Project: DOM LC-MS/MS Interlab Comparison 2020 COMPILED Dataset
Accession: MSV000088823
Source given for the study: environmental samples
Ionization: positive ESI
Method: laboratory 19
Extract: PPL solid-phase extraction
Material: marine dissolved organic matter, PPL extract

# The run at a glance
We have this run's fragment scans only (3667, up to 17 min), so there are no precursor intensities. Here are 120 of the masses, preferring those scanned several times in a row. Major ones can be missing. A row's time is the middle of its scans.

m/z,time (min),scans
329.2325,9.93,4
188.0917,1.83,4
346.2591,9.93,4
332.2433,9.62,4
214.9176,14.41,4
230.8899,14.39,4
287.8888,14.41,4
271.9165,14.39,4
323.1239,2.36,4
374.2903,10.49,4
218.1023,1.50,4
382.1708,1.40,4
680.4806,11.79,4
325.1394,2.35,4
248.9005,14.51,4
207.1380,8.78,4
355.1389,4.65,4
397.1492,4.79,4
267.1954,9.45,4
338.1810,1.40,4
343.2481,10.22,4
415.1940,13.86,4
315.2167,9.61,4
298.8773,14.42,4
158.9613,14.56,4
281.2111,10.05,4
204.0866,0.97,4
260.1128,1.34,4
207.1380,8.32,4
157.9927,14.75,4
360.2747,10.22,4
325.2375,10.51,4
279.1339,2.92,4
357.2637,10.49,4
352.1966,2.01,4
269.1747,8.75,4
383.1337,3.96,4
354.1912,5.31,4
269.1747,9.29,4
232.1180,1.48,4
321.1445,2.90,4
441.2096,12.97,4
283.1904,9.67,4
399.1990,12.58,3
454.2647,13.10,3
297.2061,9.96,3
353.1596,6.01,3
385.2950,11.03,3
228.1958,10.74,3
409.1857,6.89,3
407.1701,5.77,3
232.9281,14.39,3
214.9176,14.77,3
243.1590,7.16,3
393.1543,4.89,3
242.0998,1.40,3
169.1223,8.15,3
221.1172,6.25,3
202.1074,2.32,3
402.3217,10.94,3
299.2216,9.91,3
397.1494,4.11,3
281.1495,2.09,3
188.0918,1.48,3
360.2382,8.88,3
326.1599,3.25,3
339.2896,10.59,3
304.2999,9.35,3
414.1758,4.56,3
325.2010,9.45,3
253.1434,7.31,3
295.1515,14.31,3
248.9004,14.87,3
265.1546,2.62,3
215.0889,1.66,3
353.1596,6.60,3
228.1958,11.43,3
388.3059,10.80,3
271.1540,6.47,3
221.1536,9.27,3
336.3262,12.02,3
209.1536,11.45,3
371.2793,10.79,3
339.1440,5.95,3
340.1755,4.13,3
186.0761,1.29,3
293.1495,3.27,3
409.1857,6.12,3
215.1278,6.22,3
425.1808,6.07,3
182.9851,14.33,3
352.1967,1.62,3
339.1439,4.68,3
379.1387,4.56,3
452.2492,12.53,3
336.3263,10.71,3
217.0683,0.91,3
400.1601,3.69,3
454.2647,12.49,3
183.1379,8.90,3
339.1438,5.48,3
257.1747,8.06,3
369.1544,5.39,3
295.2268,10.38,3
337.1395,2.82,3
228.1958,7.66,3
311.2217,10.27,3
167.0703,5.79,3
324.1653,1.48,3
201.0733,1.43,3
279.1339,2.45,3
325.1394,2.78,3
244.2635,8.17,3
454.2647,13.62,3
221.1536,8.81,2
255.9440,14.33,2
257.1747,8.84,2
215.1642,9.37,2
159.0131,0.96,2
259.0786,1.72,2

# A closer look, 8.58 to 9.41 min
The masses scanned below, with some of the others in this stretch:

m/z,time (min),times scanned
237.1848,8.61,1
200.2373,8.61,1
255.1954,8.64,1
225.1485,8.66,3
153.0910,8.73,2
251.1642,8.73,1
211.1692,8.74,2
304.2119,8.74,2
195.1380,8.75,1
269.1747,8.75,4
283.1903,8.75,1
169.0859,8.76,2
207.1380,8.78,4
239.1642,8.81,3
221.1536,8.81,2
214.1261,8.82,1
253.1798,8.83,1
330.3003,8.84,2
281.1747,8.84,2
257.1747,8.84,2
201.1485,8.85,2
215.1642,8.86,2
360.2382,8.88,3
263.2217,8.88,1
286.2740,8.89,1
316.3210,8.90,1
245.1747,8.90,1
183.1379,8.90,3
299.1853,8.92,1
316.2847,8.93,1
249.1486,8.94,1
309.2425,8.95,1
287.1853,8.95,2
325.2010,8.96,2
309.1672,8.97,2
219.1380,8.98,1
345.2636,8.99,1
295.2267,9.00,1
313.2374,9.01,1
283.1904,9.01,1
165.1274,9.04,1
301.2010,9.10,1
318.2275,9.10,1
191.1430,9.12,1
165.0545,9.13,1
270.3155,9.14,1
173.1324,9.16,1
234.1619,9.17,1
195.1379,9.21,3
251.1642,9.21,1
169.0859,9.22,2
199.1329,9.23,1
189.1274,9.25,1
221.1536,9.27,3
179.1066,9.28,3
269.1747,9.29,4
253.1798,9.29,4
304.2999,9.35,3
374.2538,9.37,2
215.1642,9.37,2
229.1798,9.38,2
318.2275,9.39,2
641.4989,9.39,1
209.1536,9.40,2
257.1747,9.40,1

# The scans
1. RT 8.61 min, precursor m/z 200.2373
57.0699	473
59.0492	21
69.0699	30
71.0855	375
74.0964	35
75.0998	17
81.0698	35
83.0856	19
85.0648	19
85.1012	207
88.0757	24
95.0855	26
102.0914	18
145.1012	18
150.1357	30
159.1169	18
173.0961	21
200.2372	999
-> Composition C13H30N+; not identified further.
Fragment ions: 57.0699 C4H9+; 69.0699 C5H9+; 71.0855 C5H11+; 74.0964 C4H12N+; 83.0856 C6H11+; 85.1012 C6H13+; 200.2372 C13H30N+ (precursor)

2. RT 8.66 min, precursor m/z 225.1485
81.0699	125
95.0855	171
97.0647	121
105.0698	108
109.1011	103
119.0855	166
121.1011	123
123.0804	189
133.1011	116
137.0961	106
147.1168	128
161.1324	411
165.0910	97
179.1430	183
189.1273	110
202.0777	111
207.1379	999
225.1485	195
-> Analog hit: FA 18:2;O3 | [M+H-2H2O]+ | delta -68.0626 | -C5H8. Ion formula C13H21O3+. The scaffold is a hypothesis.
Fragment ions: 81.0699 C6H9+; 95.0855 C7H11+; 97.0647 C6H9O+; 105.0698 C8H9+; 109.1011 C8H13+; 119.0855 C9H11+; 133.1011 C10H13+ (loss of C3H8O3); 137.0961 C9H13O+ (loss of C4H8O2); 147.1168 C11H15+ (loss of C2H6O3); 161.1324 C12H17+ (loss of CH2O2 + H2O); 179.1430 C12H19O+ (loss of CH2O2); 189.1273 C13H17O+ (loss of 2 H2O); 207.1379 C13H19O2+ (loss of H2O); 225.1485 C13H21O3+ (precursor)

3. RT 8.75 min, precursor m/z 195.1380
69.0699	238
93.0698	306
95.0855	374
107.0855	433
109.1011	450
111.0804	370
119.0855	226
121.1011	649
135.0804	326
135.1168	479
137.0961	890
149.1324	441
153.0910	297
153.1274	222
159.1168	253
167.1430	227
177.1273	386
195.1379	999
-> Composition C12H19O2+; not identified further.
Fragment ions: 69.0699 C5H9+; 93.0698 C7H9+; 95.0855 C7H11+; 107.0855 C8H11+ (loss of C4H8O2); 109.1011 C8H13+ (loss of C4H6O2); 111.0804 C7H11O+ (loss of C5H8O); 119.0855 C9H11+ (loss of C3H8O2); 135.0804 C9H11O+ (loss of C3H8O); 135.1168 C10H15+ (loss of C2H4O2); 137.0961 C9H13O+ (loss of C3H6O); 149.1324 C11H17+ (loss of CH2O2); 153.0910 C9H13O2+ (loss of C3H6); 153.1274 C10H17O+ (loss of C2H2O); 159.1168 C12H15+ (loss of 2 H2O); 167.1430 C11H19O+ (loss of CO); 177.1273 C12H17O+ (loss of H2O); 195.1379 C12H19O2+ (precursor)

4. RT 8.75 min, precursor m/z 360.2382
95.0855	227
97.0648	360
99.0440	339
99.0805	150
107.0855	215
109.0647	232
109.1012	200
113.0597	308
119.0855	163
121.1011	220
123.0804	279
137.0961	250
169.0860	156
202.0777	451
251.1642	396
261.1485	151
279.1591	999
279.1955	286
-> Likely formula C18H30O6 ([M+NH4]+, ion C18H34NO6+).
Fragment ions: 95.0855 C7H11+; 97.0648 C6H9O+; 99.0440 C5H7O2+; 99.0805 C6H11O+; 107.0855 C8H11+; 109.0647 C7H9O+; 109.1012 C8H13+; 113.0597 C6H9O2+; 119.0855 C9H11+; 137.0961 C9H13O+; 169.0860 C9H13O3+; 251.1642 C15H23O3+; 261.1485 C16H21O3+; 279.1591 C16H23O4+; 279.1955 C17H27O3+

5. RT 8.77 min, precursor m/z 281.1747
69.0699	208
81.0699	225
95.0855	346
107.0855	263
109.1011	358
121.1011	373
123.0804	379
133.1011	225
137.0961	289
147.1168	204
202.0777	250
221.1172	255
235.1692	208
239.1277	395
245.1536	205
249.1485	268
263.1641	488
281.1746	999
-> Composition C16H25O4+; not identified further.
Fragment ions: 69.0699 C5H9+; 81.0699 C6H9+; 95.0855 C7H11+; 107.0855 C8H11+; 109.1011 C8H13+; 133.1011 C10H13+; 137.0961 C9H13O+; 147.1168 C11H15+; 221.1172 C13H17O3+ (loss of C3H8O); 235.1692 C15H23O2+ (loss of CH2O2); 239.1277 C13H19O4+ (loss of C3H6); 245.1536 C16H21O2+ (loss of 2 H2O); 249.1485 C15H21O3+ (loss of CH4O); 263.1641 C16H23O3+ (loss of H2O); 281.1746 C16H25O4+ (precursor)

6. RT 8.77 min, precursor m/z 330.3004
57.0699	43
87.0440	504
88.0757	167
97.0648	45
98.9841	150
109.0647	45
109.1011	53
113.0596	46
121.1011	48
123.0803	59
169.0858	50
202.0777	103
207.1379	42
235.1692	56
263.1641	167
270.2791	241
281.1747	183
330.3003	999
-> Composition C19H40NO3+; not identified further.
Fragment ions: 57.0699 C4H9+; 87.0440 C4H7O2+; 88.0757 C4H10NO+; 97.0648 C6H9O+; 109.0647 C7H9O+; 109.1011 C8H13+; 113.0596 C6H9O2+; 270.2791 C17H36NO+ (loss of C2H4O2); 330.3003 C19H40NO3+ (precursor)

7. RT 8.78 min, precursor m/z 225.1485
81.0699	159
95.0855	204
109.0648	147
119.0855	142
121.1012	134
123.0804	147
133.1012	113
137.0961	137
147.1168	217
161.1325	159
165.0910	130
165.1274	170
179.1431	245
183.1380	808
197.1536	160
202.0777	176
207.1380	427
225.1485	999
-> Composition C13H21O3+; not identified further.
Fragment ions: 81.0699 C6H9+; 95.0855 C7H11+; 109.0648 C7H9O+; 119.0855 C9H11+; 133.1012 C10H13+ (loss of C3H8O3); 137.0961 C9H13O+ (loss of C4H8O2); 147.1168 C11H15+ (loss of C2H6O3); 161.1325 C12H17+ (loss of CH2O2 + H2O); 165.0910 C10H13O2+ (loss of C3H8O); 165.1274 C11H17O+ (loss of C2H4O2); 179.1431 C12H19O+ (loss of CH2O2); 183.1380 C11H19O2+ (loss of C2H2O); 197.1536 C12H21O2+ (loss of CO); 207.1380 C13H19O2+ (loss of H2O); 225.1485 C13H21O3+ (precursor)

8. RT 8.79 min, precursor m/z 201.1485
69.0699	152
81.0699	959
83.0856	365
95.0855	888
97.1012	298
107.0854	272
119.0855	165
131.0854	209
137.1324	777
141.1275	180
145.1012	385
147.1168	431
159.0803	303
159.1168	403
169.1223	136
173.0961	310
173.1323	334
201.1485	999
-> Composition C11H21O3+; not identified further.
Fragment ions: 69.0699 C5H9+; 81.0699 C6H9+; 83.0856 C6H11+; 95.0855 C7H11+; 97.1012 C7H13+; 107.0854 C8H11+; 119.0855 C9H11+; 131.0854 C10H11+; 137.1324 C10H17+ (loss of CH2O2 + H2O); 141.1275 C9H17O+ (loss of C2H4O2); 147.1168 C11H15+ (loss of 3 H2O); 169.1223 C10H17O2+ (loss of CH4O); 201.1485 C11H21O3+ (precursor)

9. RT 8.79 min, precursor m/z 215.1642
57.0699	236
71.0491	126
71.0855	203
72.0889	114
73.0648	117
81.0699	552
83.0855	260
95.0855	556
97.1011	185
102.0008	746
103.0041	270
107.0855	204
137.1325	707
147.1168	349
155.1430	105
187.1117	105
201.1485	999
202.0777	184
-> Likely formula C12H22O3 ([M+H]+, ion C12H23O3+).
Fragment ions: 57.0699 C4H9+; 71.0491 C4H7O+; 71.0855 C5H11+; 73.0648 C4H9O+; 81.0699 C6H9+; 83.0855 C6H11+; 95.0855 C7H11+; 97.1011 C7H13+; 107.0855 C8H11+; 137.1325 C10H17+ (loss of C2H6O3); 147.1168 C11H15+; 155.1430 C10H19O+ (loss of C2H4O2); 201.1485 C11H21O3+ (loss of CH2)

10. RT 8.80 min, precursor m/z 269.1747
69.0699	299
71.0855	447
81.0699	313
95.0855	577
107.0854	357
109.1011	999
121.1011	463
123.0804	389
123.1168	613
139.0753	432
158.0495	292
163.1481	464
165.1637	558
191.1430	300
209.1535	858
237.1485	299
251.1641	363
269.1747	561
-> Composition C15H25O4+; not identified further.
Fragment ions: 69.0699 C5H9+; 71.0855 C5H11+; 81.0699 C6H9+; 95.0855 C7H11+; 107.0854 C8H11+; 109.1011 C8H13+; 123.1168 C9H15+; 139.0753 C8H11O2+; 163.1481 C12H19+; 165.1637 C12H21+; 191.1430 C13H19O+ (loss of C2H6O3); 209.1535 C13H21O2+ (loss of C2H4O2); 237.1485 C14H21O3+ (loss of CH4O); 251.1641 C15H23O3+ (loss of H2O); 269.1747 C15H25O4+ (precursor)

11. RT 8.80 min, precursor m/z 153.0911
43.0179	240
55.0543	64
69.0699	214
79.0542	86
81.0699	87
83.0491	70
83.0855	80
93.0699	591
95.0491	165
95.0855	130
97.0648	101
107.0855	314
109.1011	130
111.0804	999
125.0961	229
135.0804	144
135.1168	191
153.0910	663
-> Composition C9H13O2+; not identified further.
Fragment ions: 43.0179 C2H3O+; 55.0543 C4H7+ (loss of C5H6O2); 69.0699 C5H9+ (loss of C4H4O2); 79.0542 C6H7+ (loss of C3H6O2); 81.0699 C6H9+ (loss of C3H4O2); 83.0491 C5H7O+ (loss of C4H6O); 83.0855 C6H11+ (loss of C3H2O2); 93.0699 C7H9+ (loss of C2H4O2); 95.0491 C6H7O+ (loss of C3H6O); 95.0855 C7H11+ (loss of C2H2O2); 97.0648 C6H9O+ (loss of C3H4O); 107.0855 C8H11+ (loss of CH2O2); 109.1011 C8H13+ (loss of CO2); 111.0804 C7H11O+ (loss of C2H2O); 125.0961 C8H13O+ (loss of CO); 135.0804 C9H11O+ (loss of H2O); 153.0910 C9H13O2+ (precursor)

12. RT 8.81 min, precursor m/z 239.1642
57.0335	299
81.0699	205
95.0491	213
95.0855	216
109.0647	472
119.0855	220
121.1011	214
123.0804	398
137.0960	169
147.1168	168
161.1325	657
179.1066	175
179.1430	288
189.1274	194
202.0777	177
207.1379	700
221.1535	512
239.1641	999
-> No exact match. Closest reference: Methyl jasmonate, CCC=CCC1C(=O)CCC1CC(=O)OC ([M+H]+ 225.1485), shifted by +14.0157 (+CH2). Formula C14H22O3, [M+H]+. The link is tentative.
Fragment ions: 57.0335 C3H5O+; 81.0699 C6H9+; 95.0491 C6H7O+; 95.0855 C7H11+; 109.0647 C7H9O+; 119.0855 C9H11+; 137.0960 C9H13O+; 147.1168 C11H15+ (loss of C3H8O3); 161.1325 C12H17+ (loss of C2H6O3); 179.1066 C11H15O2+ (loss of C3H8O); 179.1430 C12H19O+ (loss of C2H4O2); 189.1274 C13H17O+; 207.1379 C13H19O2+ (loss of CH4O); 221.1535 C14H21O2+ (loss of H2O); 239.1641 C14H23O3+ (precursor)

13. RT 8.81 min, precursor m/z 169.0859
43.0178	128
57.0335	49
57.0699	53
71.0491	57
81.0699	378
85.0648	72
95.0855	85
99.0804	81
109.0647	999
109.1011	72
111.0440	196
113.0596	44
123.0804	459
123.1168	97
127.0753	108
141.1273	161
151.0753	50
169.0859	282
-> Composition C9H13O3+; not identified further.
Fragment ions: 43.0178 C2H3O+; 57.0335 C3H5O+; 57.0699 C4H9+; 71.0491 C4H7O+ (loss of C5H6O2); 81.0699 C6H9+ (loss of C3H4O3); 85.0648 C5H9O+ (loss of C4H4O2); 95.0855 C7H11+ (loss of C2H2O3); 99.0804 C6H11O+ (loss of C3H2O2); 109.0647 C7H9O+ (loss of C2H4O2); 111.0440 C6H7O2+ (loss of C3H6O); 113.0596 C6H9O2+ (loss of C3H4O); 127.0753 C7H11O2+ (loss of C2H2O); 151.0753 C9H11O2+ (loss of H2O); 169.0859 C9H13O3+ (precursor)

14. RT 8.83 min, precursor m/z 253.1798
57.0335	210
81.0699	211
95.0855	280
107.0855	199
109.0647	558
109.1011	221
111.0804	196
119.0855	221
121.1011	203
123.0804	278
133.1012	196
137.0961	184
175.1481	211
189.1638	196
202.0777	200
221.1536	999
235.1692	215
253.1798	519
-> Composition C15H25O3+; not identified further.
Fragment ions: 57.0335 C3H5O+; 81.0699 C6H9+; 95.0855 C7H11+; 107.0855 C8H11+; 109.0647 C7H9O+; 109.1011 C8H13+; 111.0804 C7H11O+; 119.0855 C9H11+; 133.1012 C10H13+; 137.0961 C9H13O+; 175.1481 C13H19+ (loss of C2H6O3); 189.1638 C14H21+ (loss of CH2O2 + H2O); 221.1536 C14H21O2+ (loss of CH4O); 235.1692 C15H23O2+ (loss of H2O); 253.1798 C15H25O3+ (precursor)

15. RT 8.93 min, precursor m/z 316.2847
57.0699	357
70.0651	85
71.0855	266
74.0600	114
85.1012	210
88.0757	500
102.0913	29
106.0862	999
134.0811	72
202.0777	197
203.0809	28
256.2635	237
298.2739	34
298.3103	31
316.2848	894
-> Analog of Thr-C14:0 (CCCCCCCCCCCCCC(=O)NC(C(=O)O)C(C)O); mass difference -13.9793, +H2 -O. That gives C18H37NO3 ([M+H]+). Treat the relationship as a lead only.
Fragment ions: 57.0699 C4H9+; 70.0651 C4H8N+; 71.0855 C5H11+; 74.0600 C3H8NO+; 85.1012 C6H13+; 88.0757 C4H10NO+; 106.0862 C4H12NO2+; 298.2739 C18H36NO2+ (loss of H2O); 316.2848 C18H38NO3+ (precursor)

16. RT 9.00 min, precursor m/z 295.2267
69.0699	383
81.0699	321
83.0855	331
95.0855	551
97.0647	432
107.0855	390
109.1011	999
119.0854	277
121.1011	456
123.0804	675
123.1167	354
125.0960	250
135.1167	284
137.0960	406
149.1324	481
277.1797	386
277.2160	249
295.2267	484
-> Level 3: related to FA 18:4, with +H2O (+18.0106 Da). Ion formula C18H31O3+. The scaffold is a hypothesis.
Fragment ions: 69.0699 C5H9+; 81.0699 C6H9+; 83.0855 C6H11+; 95.0855 C7H11+; 97.0647 C6H9O+; 107.0855 C8H11+; 109.1011 C8H13+; 119.0854 C9H11+; 123.1167 C9H15+; 125.0960 C8H13O+; 135.1167 C10H15+; 137.0960 C9H13O+; 149.1324 C11H17+; 277.2160 C18H29O2+ (loss of H2O); 295.2267 C18H31O3+ (precursor)

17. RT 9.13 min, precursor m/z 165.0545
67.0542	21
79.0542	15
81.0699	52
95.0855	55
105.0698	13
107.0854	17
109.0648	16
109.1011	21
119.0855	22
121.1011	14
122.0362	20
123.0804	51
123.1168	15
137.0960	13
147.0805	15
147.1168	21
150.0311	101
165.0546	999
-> Composition C9H9O3+; not identified further.
Fragment ions: 67.0542 C5H7+ (loss of C4H2O3); 79.0542 C6H7+ (loss of C3H2O3); 81.0699 C6H9+ (loss of C3O3); 109.0648 C7H9O+ (loss of C2O2); 122.0362 C7H6O2+•; 150.0311 C8H6O3+•; 165.0546 C9H9O3+ (precursor)

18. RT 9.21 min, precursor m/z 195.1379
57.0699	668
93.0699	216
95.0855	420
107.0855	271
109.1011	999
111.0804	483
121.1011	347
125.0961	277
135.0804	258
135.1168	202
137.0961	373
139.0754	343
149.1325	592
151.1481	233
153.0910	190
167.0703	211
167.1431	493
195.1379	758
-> Composition C12H19O2+; not identified further.
Fragment ions: 57.0699 C4H9+; 93.0699 C7H9+; 95.0855 C7H11+; 107.0855 C8H11+ (loss of C4H8O2); 109.1011 C8H13+ (loss of C4H6O2); 111.0804 C7H11O+ (loss of C5H8O); 125.0961 C8H13O+ (loss of C4H6O); 135.0804 C9H11O+ (loss of C3H8O); 135.1168 C10H15+ (loss of C2H4O2); 137.0961 C9H13O+ (loss of C3H6O); 139.0754 C8H11O2+ (loss of C4H8); 149.1325 C11H17+ (loss of CH2O2); 151.1481 C11H19+ (loss of CO2); 153.0910 C9H13O2+ (loss of C3H6); 167.1431 C11H19O+ (loss of CO); 195.1379 C12H19O2+ (precursor)

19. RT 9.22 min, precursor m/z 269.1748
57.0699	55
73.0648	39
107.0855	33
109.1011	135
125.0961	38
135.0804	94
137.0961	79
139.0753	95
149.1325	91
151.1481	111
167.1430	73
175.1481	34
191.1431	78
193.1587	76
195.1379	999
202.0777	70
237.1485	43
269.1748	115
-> Likely formula C15H24O4 ([M+H]+, ion C15H25O4+).
Fragment ions: 57.0699 C4H9+; 109.1011 C8H13+; 135.0804 C9H11O+; 137.0961 C9H13O+; 139.0753 C8H11O2+; 149.1325 C11H17+; 151.1481 C11H19+; 167.1430 C11H19O+; 191.1431 C13H19O+ (loss of C2H6O3); 193.1587 C13H21O+ (loss of C2H4O3); 195.1379 C12H19O2+ (loss of C3H6O2); 237.1485 C14H21O3+ (loss of CH4O); 269.1748 C15H25O4+ (precursor)

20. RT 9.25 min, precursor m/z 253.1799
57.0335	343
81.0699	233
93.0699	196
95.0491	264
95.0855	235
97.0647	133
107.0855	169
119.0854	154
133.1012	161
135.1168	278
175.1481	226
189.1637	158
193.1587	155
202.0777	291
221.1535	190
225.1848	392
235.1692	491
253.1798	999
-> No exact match. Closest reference: 1-methyl-4-(6-methylhept-5-en-2-yl)-2,3-dioxabicyclo[2.2.2]oct-5-ene, CC(C)=CCCC(C)C12C=CC(C)(CC1)OO2 ([M+H-H2O]+ 219.1743), shifted by +34.0055 (+H2O2). Ion formula C15H25O3+. The scaffold is a hypothesis.
Fragment ions: 81.0699 C6H9+; 93.0699 C7H9+; 95.0491 C6H7O+; 95.0855 C7H11+; 97.0647 C6H9O+; 107.0855 C8H11+; 119.0854 C9H11+; 133.1012 C10H13+; 135.1168 C10H15+; 175.1481 C13H19+ (loss of C2H6O3); 225.1848 C14H25O2+ (loss of CO); 235.1692 C15H23O2+ (loss of H2O); 253.1798 C15H25O3+ (precursor)

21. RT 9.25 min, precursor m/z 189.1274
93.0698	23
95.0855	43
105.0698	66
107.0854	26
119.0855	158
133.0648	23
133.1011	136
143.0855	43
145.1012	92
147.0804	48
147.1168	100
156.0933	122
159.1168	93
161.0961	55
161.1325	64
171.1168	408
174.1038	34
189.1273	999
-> Composition C13H17O+; not identified further.
Fragment ions: 93.0698 C7H9+ (loss of C6H8O); 95.0855 C7H11+ (loss of C6H6O); 105.0698 C8H9+ (loss of C5H8O); 107.0854 C8H11+ (loss of C5H6O); 119.0855 C9H11+ (loss of C4H6O); 133.0648 C9H9O+ (loss of C4H8); 133.1011 C10H13+ (loss of C3H4O); 143.0855 C11H11+ (loss of C2H6O); 145.1012 C11H13+ (loss of C2H4O); 147.0804 C10H11O+ (loss of C3H6); 147.1168 C11H15+ (loss of C2H2O); 156.0933 C12H12+•; 159.1168 C12H15+ (loss of CH2O); 161.0961 C11H13O+ (loss of C2H4); 161.1325 C12H17+ (loss of CO); 171.1168 C13H15+ (loss of H2O); 189.1273 C13H17O+ (precursor)

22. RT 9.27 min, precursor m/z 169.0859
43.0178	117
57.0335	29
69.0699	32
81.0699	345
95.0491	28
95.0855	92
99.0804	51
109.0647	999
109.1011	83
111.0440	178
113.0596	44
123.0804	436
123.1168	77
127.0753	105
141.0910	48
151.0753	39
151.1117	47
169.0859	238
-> Composition C9H13O3+; not identified further.
Fragment ions: 43.0178 C2H3O+; 81.0699 C6H9+ (loss of C3H4O3); 95.0855 C7H11+ (loss of C2H2O3); 99.0804 C6H11O+ (loss of C3H2O2); 109.0647 C7H9O+ (loss of C2H4O2); 111.0440 C6H7O2+ (loss of C3H6O); 113.0596 C6H9O2+ (loss of C3H4O); 127.0753 C7H11O2+ (loss of C2H2O); 141.0910 C8H13O2+ (loss of CO); 169.0859 C9H13O3+ (precursor)

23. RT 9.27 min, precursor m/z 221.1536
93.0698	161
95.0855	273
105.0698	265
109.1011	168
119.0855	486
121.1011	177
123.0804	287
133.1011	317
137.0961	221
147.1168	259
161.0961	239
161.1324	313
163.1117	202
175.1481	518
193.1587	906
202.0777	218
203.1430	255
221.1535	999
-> Composition C14H21O2+; not identified further.
Fragment ions: 93.0698 C7H9+; 95.0855 C7H11+; 105.0698 C8H9+; 109.1011 C8H13+; 119.0855 C9H11+; 133.1011 C10H13+ (loss of C4H8O2); 137.0961 C9H13O+ (loss of C5H8O); 147.1168 C11H15+ (loss of C3H6O2); 161.0961 C11H13O+ (loss of C3H8O); 161.1324 C12H17+ (loss of C2H4O2); 163.1117 C11H15O+ (loss of C3H6O); 175.1481 C13H19+ (loss of CH2O2); 193.1587 C13H21O+ (loss of CO); 203.1430 C14H19O+ (loss of H2O); 221.1535 C14H21O2+ (precursor)

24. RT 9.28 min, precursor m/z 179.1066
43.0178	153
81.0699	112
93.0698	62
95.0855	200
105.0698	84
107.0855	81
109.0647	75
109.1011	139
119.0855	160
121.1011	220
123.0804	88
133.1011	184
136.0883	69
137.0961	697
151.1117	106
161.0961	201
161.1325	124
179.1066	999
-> Composition C11H15O2+; not identified further. Likely class: Organooxygen compounds. May be an in-source fragment.
Fragment ions: 43.0178 C2H3O+; 81.0699 C6H9+ (loss of C5H6O2); 93.0698 C7H9+ (loss of C4H6O2); 95.0855 C7H11+ (loss of C4H4O2); 105.0698 C8H9+ (loss of C3H6O2); 107.0855 C8H11+ (loss of C3H4O2); 109.0647 C7H9O+ (loss of C4H6O); 109.1011 C8H13+ (loss of C3H2O2); 119.0855 C9H11+ (loss of C2H4O2); 133.1011 C10H13+ (loss of CH2O2); 137.0961 C9H13O+ (loss of C2H2O); 151.1117 C10H15O+ (loss of CO); 161.0961 C11H13O+ (loss of H2O); 179.1066 C11H15O2+ (precursor)

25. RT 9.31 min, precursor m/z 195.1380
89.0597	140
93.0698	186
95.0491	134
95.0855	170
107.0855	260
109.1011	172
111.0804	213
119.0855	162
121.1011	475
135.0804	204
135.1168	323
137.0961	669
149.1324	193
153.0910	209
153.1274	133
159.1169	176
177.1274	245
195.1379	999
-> Composition C12H19O2+; not identified further.
Fragment ions: 93.0698 C7H9+; 95.0491 C6H7O+; 95.0855 C7H11+; 107.0855 C8H11+ (loss of C4H8O2); 109.1011 C8H13+ (loss of C4H6O2); 111.0804 C7H11O+ (loss of C5H8O); 119.0855 C9H11+ (loss of C3H8O2); 135.0804 C9H11O+ (loss of C3H8O); 135.1168 C10H15+ (loss of C2H4O2); 137.0961 C9H13O+ (loss of C3H6O); 149.1324 C11H17+ (loss of CH2O2); 153.0910 C9H13O2+ (loss of C3H6); 153.1274 C10H17O+ (loss of C2H2O); 159.1169 C12H15+ (loss of 2 H2O); 177.1274 C12H17O+ (loss of H2O); 195.1379 C12H19O2+ (precursor)

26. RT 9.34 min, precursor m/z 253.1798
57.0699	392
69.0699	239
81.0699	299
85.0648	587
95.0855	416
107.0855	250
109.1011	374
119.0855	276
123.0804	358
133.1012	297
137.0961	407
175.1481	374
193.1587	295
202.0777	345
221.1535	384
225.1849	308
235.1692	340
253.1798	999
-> Composition C15H25O3+; not identified further.
Fragment ions: 57.0699 C4H9+; 69.0699 C5H9+; 81.0699 C6H9+; 85.0648 C5H9O+; 95.0855 C7H11+; 107.0855 C8H11+; 109.1011 C8H13+; 119.0855 C9H11+; 133.1012 C10H13+; 137.0961 C9H13O+; 175.1481 C13H19+ (loss of C2H6O3); 193.1587 C13H21O+ (loss of C2H4O2); 221.1535 C14H21O2+ (loss of CH4O); 225.1849 C14H25O2+ (loss of CO); 235.1692 C15H23O2+ (loss of H2O); 253.1798 C15H25O3+ (precursor)

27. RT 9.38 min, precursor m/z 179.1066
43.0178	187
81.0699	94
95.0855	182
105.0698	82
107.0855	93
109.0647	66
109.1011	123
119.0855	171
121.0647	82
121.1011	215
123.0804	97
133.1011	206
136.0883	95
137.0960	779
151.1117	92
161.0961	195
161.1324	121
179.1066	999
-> Composition C11H15O2+; not identified further. Likely class: Organooxygen compounds.
Fragment ions: 43.0178 C2H3O+; 81.0699 C6H9+ (loss of C5H6O2); 95.0855 C7H11+ (loss of C4H4O2); 105.0698 C8H9+ (loss of C3H6O2); 107.0855 C8H11+ (loss of C3H4O2); 109.0647 C7H9O+ (loss of C4H6O); 109.1011 C8H13+ (loss of C3H2O2); 119.0855 C9H11+ (loss of C2H4O2); 121.0647 C8H9O+ (loss of C3H6O); 133.1011 C10H13+ (loss of CH2O2); 136.0883 C9H12O+•; 137.0960 C9H13O+ (loss of C2H2O); 151.1117 C10H15O+ (loss of CO); 161.0961 C11H13O+ (loss of H2O); 179.1066 C11H15O2+ (precursor)

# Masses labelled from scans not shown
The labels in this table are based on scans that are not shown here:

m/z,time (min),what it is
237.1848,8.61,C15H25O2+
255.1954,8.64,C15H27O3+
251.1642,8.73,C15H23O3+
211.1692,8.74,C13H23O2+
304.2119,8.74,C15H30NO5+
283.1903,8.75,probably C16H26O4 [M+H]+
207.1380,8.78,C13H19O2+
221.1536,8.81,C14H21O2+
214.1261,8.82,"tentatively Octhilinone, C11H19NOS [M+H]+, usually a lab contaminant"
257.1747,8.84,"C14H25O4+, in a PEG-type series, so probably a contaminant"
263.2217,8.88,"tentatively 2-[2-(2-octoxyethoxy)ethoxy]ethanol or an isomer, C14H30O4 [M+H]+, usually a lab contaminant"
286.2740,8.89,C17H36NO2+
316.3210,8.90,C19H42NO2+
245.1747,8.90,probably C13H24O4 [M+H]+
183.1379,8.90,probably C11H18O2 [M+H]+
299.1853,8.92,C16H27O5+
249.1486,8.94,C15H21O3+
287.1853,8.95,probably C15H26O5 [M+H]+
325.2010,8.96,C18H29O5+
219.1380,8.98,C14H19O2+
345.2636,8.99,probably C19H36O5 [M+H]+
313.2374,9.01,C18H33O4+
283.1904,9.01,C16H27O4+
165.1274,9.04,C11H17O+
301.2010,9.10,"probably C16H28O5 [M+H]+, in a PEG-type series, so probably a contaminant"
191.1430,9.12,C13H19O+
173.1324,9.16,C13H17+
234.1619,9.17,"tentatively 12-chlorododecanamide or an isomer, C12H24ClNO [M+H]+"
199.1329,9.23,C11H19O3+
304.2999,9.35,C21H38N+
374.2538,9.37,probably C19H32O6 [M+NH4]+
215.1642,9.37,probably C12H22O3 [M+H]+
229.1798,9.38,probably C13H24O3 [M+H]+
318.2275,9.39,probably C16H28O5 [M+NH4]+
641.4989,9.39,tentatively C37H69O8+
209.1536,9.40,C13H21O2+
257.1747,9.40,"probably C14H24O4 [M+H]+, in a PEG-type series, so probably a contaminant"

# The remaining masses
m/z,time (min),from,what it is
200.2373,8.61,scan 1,C13H30N+
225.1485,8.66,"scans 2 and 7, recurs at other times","C13H21O3+ (perhaps background, or a peak's tail)"
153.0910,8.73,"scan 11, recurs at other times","C9H13O2+ (perhaps background, or a peak's tail)"
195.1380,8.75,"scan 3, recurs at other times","C12H19O2+ (perhaps background, or a peak's tail)"
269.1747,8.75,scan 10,C15H25O4+
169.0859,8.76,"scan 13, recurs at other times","C9H13O3+ (perhaps background, or a peak's tail)"
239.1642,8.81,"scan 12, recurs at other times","probably C14H22O3 [M+H]+ (perhaps background, or a peak's tail)"
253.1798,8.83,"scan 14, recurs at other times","C15H25O3+ (perhaps background, or a peak's tail)"
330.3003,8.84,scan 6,C19H40NO3+
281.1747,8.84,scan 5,C16H25O4+
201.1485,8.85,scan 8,C11H21O3+
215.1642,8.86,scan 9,probably C12H22O3 [M+H]+
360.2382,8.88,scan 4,probably C18H30O6 [M+NH4]+
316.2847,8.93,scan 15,probably C18H37NO3 [M+H]+
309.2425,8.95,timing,probably [M+H-2H2O]+ of the molecule that gives 345.2636 (C19H36O5)
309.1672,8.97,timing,probably [M+Na]+ of the molecule that gives 287.1853 (C15H26O5)
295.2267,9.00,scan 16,C18H31O3+
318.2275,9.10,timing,"probably [M+NH4]+ of the molecule that gives 301.2010 (C16H28O5), in a PEG-type series, so probably a contaminant"
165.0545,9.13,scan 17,C9H9O3+
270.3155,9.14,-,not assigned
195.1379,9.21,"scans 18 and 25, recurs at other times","C12H19O2+ (perhaps background, or a peak's tail)"
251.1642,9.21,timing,probably [M+H-H2O]+ of the molecule that gives 269.1747 (C15H24O4)
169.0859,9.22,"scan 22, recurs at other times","C9H13O3+ (perhaps background, or a peak's tail)"
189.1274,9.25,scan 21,C13H17O+
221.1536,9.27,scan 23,C14H21O2+
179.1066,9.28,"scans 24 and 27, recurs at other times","C11H15O2+ (perhaps background, or a peak's tail)"
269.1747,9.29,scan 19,probably C15H24O4 [M+H]+
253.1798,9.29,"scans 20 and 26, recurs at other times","C15H25O3+ (perhaps background, or a peak's tail)"

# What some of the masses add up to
- At 8.95 min, 2 masses probably come from one molecule, C15H26O5: 287.1853 [M+H]+ and 309.1672 [M+Na]+.
- At 8.99 min, 2 masses probably come from one molecule, C19H36O5: 345.2636 [M+H]+ and 309.2425 [M+H-2H2O]+.
- At 9.10 min, 2 masses probably come from one molecule, C16H28O5, in a PEG-type series, so probably a contaminant: 301.2010 [M+H]+ and 318.2275 [M+NH4]+.
- At 9.29 min, 2 masses probably come from one molecule, C15H24O4: 269.1747 [M+H]+ and 251.1642 [M+H-H2O]+.